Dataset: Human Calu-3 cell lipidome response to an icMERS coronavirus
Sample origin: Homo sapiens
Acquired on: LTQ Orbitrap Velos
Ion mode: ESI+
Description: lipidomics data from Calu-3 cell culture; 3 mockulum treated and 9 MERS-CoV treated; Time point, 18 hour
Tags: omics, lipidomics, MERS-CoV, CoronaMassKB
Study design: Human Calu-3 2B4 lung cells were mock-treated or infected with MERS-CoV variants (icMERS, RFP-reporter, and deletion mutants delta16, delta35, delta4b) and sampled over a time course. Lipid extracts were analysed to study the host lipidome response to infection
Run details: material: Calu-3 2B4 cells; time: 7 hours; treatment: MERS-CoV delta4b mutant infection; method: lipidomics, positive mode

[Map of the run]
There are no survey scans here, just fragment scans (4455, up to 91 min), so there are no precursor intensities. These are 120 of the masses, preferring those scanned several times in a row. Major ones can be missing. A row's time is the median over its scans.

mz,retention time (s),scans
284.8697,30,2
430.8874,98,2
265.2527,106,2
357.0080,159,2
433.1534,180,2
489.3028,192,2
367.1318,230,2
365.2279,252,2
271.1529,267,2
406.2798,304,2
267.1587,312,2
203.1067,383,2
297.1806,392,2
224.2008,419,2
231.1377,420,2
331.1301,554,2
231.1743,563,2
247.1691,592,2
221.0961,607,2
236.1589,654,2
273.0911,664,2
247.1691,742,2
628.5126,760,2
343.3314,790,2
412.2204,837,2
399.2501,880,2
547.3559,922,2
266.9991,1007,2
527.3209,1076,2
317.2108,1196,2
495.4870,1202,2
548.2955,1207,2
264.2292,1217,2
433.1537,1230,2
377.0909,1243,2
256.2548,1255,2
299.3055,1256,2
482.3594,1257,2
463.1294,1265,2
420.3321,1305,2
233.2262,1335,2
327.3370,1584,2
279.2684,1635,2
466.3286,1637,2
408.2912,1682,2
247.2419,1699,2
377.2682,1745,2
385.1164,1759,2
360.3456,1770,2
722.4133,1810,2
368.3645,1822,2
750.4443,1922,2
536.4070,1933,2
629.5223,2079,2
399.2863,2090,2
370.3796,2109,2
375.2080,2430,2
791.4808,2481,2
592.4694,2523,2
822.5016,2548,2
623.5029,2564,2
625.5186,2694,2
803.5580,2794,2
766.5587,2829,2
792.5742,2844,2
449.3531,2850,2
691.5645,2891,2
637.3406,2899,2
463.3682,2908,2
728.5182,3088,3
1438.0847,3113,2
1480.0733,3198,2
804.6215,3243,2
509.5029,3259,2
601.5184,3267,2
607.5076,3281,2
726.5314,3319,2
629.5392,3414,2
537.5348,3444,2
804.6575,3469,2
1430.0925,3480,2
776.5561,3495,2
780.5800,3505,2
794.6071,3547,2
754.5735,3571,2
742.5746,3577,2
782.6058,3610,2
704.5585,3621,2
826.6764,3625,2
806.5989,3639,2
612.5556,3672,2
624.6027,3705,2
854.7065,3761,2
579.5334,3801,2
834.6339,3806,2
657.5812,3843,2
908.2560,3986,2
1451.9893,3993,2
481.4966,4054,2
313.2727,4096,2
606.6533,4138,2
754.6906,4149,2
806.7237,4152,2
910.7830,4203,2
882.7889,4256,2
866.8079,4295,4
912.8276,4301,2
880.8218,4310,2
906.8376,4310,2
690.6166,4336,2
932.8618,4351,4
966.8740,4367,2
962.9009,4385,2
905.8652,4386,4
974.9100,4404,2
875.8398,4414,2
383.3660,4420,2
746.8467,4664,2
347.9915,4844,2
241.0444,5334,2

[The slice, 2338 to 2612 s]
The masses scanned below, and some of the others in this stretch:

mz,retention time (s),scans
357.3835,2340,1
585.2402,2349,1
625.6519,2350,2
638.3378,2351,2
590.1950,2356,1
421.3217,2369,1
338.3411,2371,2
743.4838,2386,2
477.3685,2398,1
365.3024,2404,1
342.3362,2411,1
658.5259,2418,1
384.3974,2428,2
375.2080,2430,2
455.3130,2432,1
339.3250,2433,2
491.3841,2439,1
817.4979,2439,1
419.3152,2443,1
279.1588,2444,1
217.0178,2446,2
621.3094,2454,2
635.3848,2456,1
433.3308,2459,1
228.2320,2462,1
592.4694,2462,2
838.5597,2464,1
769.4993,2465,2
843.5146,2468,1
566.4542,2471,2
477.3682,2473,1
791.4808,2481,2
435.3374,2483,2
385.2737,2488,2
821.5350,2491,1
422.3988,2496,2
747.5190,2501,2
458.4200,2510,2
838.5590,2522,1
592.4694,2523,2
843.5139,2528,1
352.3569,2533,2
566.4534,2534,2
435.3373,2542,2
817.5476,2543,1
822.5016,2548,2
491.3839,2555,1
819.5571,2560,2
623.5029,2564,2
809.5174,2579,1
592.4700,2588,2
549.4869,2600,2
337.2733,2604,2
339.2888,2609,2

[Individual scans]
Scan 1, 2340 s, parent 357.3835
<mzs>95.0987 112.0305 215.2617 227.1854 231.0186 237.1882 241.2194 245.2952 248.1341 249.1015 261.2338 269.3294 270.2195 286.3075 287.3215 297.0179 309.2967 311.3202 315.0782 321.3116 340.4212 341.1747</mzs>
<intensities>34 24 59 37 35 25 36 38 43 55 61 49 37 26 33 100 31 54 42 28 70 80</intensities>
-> No confident formula. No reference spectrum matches.

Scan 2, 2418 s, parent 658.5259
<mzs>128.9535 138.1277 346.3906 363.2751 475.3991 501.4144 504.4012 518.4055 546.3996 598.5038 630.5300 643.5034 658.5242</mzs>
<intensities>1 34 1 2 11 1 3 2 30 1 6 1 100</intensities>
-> Mass differences fit CO to 630.5300. Small ions: 138.1277 C9H16N+. Candidate ion formulas, none certain: C37H72NO8+, score 0.27. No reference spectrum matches.

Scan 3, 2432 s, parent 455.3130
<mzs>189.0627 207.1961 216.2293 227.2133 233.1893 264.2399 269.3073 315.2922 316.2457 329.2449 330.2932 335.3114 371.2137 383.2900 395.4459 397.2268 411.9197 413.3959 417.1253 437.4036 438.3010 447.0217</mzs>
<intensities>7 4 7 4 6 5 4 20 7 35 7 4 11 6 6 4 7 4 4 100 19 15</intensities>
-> Ion formula probably C27H44NaO4+. A better scan would help confirm this.

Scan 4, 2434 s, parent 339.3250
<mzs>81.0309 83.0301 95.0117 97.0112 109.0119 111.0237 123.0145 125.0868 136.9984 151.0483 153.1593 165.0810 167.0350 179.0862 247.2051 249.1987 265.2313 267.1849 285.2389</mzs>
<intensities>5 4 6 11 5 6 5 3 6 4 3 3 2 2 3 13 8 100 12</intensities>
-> Ion formula probably C22H43O2+. A better scan would help confirm this. Much of the strong signal is not assigned to this ion.

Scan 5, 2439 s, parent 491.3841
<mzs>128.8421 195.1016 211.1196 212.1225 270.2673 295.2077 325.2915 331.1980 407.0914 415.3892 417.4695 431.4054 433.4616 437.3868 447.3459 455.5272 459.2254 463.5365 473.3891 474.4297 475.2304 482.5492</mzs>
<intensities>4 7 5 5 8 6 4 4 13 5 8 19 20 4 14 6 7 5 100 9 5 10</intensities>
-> Ion formula probably C29H51N2O4+. A better scan would help confirm this.

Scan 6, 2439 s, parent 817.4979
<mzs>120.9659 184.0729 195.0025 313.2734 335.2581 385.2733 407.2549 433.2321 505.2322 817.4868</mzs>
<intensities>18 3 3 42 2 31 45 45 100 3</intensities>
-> Ion formula probably C44H75NaO10P+.
Annotated peaks: 313.2734 = C19H37O3+ | 385.2733 = C25H37O3+ | 433.2321 = C19H39NaO7P+ | 505.2322 = C25H39NaO7P+

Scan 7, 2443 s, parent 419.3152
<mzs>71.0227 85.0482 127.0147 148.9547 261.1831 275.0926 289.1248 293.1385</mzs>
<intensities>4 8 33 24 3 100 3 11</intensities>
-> The ion is C26H43O4+. A better scan would help confirm this. Much of the strong signal is not assigned to this ion.

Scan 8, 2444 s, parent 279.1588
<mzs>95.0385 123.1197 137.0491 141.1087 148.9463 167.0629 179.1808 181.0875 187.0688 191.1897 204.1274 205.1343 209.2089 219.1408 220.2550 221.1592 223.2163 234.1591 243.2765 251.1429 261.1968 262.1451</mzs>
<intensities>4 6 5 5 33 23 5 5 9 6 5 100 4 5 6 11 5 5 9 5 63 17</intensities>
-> The ion is C16H23O4+. A better scan would help confirm this. Much of the strong signal is not assigned to this ion.

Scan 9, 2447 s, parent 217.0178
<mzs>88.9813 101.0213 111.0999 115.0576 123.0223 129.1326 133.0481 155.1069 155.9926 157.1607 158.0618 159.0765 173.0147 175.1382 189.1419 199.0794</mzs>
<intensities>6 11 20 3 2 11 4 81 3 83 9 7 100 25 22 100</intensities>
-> No confident formula. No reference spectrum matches.

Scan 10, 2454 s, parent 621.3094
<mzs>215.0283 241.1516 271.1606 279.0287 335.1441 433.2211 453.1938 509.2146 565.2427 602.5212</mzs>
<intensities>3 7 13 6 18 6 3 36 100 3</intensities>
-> The ion is C33H51O7P2+. A better scan would help confirm this.

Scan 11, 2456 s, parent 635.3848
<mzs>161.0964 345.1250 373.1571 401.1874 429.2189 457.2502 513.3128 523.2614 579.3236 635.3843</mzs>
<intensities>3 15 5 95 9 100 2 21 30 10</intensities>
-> Mass differences fit C4H8 to 579.3236. Candidate ion formulas, none certain: C39H56O5P+, score 0.24. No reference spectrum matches.

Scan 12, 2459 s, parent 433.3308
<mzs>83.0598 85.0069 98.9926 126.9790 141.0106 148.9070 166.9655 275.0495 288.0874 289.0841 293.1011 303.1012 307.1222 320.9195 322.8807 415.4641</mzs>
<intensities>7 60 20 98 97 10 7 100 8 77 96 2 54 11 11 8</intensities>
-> Ion formula probably C27H45O4+. A better scan would help confirm this. Much of the strong signal is not assigned to this ion.

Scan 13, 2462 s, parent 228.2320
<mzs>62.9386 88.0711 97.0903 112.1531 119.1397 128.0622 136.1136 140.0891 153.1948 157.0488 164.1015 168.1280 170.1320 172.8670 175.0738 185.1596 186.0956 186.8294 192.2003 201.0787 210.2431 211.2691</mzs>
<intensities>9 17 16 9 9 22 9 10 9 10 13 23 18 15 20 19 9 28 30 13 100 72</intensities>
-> Ion formula probably C14H30NO+. A better scan would help confirm this. Much of the strong signal is not assigned to this ion.

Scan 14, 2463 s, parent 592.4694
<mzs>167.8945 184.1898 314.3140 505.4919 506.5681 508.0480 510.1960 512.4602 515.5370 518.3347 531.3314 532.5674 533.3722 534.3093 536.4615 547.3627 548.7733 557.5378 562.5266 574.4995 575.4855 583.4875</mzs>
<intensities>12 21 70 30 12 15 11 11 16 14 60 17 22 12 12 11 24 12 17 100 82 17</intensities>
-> The ion is C32H67NO6P+. A better scan would help confirm this. Much of the strong signal is not assigned to this ion.

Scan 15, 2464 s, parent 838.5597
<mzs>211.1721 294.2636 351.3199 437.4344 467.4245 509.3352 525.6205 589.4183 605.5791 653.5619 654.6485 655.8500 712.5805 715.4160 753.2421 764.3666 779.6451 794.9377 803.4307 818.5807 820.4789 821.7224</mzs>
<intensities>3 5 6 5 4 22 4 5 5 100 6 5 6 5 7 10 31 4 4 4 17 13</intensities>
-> Ion formula probably C46H81NO10P+. A better scan would help confirm this.
Annotated peaks: 437.4344 = C29H57O2+ | 467.4245 = C33H55O+ | 509.3352 = C28H47NO7+• | 653.5619 = C40H78O4P+ (loss of C6H3NO6)

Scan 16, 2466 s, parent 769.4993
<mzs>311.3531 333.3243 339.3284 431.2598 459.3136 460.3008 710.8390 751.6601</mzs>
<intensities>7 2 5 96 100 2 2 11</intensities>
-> Ion formula probably C40H75NaO10P+. Another ion of the same compound would help confirm this.

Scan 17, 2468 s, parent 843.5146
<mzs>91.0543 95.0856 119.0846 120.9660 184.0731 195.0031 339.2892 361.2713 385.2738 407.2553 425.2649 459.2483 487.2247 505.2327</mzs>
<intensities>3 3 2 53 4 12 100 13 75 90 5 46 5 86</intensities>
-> Ion formula probably C46H77NaO10P+.
Annotated peaks: 195.0031 = C3H9NaO6P+ | 339.2892 = C21H39O3+ | 361.2713 = C21H38NaO3+ | 385.2738 = C25H37O3+ | 459.2483 = C21H41NaO7P+ | 487.2247 = C27H36O6P+

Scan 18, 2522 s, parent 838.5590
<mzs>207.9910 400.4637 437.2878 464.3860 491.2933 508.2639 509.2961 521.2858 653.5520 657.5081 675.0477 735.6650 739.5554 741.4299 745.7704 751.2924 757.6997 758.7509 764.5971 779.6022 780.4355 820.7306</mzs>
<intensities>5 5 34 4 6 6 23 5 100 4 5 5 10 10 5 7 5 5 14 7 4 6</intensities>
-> Level 3: PS 40:5 | C46H80NO10P | [M+H]+.
Annotated peaks: 437.2878 = C25H41O6+ | 464.3860 = C25H55NO4P+ | 491.2933 = C28H44O5P+ | 521.2858 = C25H46O9P+ | 653.5520 = C43H73O4+ (loss of C3H8NO6P)

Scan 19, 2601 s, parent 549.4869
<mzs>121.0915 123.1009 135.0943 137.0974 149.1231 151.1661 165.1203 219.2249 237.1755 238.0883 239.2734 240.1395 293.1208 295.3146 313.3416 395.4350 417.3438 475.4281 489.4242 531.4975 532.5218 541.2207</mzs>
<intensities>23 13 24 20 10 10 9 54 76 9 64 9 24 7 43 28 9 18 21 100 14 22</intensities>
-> The ion is C35H65O4+. A better scan would help confirm this.

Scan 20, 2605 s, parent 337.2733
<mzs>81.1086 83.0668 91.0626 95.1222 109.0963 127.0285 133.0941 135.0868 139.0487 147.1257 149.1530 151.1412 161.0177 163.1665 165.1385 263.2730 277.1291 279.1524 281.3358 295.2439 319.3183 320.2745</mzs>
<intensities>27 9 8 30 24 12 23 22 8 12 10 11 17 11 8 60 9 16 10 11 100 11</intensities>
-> Ion formula probably C21H37O3+.

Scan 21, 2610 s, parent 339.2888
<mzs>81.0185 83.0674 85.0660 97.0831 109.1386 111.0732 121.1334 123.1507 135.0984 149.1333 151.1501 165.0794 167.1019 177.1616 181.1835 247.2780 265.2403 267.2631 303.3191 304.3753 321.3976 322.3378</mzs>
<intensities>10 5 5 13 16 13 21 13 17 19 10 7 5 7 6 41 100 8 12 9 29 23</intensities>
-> The ion is C21H39O3+. A better scan would help confirm this. Much of the strong signal is not assigned to this ion.

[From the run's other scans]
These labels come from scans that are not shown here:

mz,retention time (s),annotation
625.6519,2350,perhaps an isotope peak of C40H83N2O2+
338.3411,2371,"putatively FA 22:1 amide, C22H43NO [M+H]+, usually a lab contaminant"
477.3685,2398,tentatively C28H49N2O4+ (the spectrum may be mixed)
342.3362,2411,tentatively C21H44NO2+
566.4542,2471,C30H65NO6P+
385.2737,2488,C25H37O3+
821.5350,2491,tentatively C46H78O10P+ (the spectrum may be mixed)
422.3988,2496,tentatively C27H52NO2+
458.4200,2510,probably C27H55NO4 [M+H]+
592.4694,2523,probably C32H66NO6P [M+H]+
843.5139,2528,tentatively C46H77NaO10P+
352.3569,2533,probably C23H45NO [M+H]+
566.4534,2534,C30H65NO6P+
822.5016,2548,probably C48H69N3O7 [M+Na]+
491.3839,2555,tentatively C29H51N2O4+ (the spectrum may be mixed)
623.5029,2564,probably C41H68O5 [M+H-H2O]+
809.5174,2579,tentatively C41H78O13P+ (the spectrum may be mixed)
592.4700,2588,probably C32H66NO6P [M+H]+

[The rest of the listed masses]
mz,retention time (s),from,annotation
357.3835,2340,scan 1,unknown
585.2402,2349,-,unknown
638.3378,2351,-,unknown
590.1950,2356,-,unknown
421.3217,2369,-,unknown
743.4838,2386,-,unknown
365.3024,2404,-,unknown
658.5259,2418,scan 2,unknown
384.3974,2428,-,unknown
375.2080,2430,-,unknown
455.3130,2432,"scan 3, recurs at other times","tentatively C27H44NaO4+ (perhaps background, or a peak's tail)"
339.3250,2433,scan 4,tentatively C22H43O2+ (the spectrum may be mixed)
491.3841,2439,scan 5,tentatively C29H51N2O4+
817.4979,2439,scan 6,tentatively C44H75NaO10P+
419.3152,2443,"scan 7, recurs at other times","probably C26H43O4+ (the spectrum may be mixed) (perhaps background, or a peak's tail)"
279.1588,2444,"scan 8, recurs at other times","probably C16H23O4+ (the spectrum may be mixed) (perhaps background, or a peak's tail)"
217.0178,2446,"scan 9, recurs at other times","unknown (perhaps background, or a peak's tail)"
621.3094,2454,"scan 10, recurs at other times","probably C33H51O7P2+ (perhaps background, or a peak's tail)"
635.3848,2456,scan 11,unknown
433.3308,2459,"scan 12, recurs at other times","tentatively C27H45O4+ (the spectrum may be mixed) (perhaps background, or a peak's tail)"
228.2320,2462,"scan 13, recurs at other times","tentatively C14H30NO+ (the spectrum may be mixed) (perhaps background, or a peak's tail)"
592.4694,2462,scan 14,probably C32H67NO6P+ (the spectrum may be mixed)
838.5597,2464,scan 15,tentatively C46H81NO10P+
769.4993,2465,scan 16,tentatively C40H75NaO10P+
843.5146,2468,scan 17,tentatively C46H77NaO10P+
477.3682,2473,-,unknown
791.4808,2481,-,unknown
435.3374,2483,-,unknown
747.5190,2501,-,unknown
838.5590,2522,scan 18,"PS 40:5, C46H80NO10P [M+H]+"
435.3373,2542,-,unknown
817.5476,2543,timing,probably [M+NH4]+ of the molecule that gives 822.5016 (C48H69N3O7)
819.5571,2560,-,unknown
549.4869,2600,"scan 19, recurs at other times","probably C35H65O4+ (perhaps background, or a peak's tail)"
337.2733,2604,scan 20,tentatively C21H37O3+
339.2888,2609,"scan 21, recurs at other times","probably C21H39O3+ (the spectrum may be mixed) (perhaps background, or a peak's tail)"

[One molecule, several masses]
- At 2548 s, 2 masses probably come from one molecule, C48H69N3O7: 822.5016 [M+Na]+ and 817.5476 [M+NH4]+.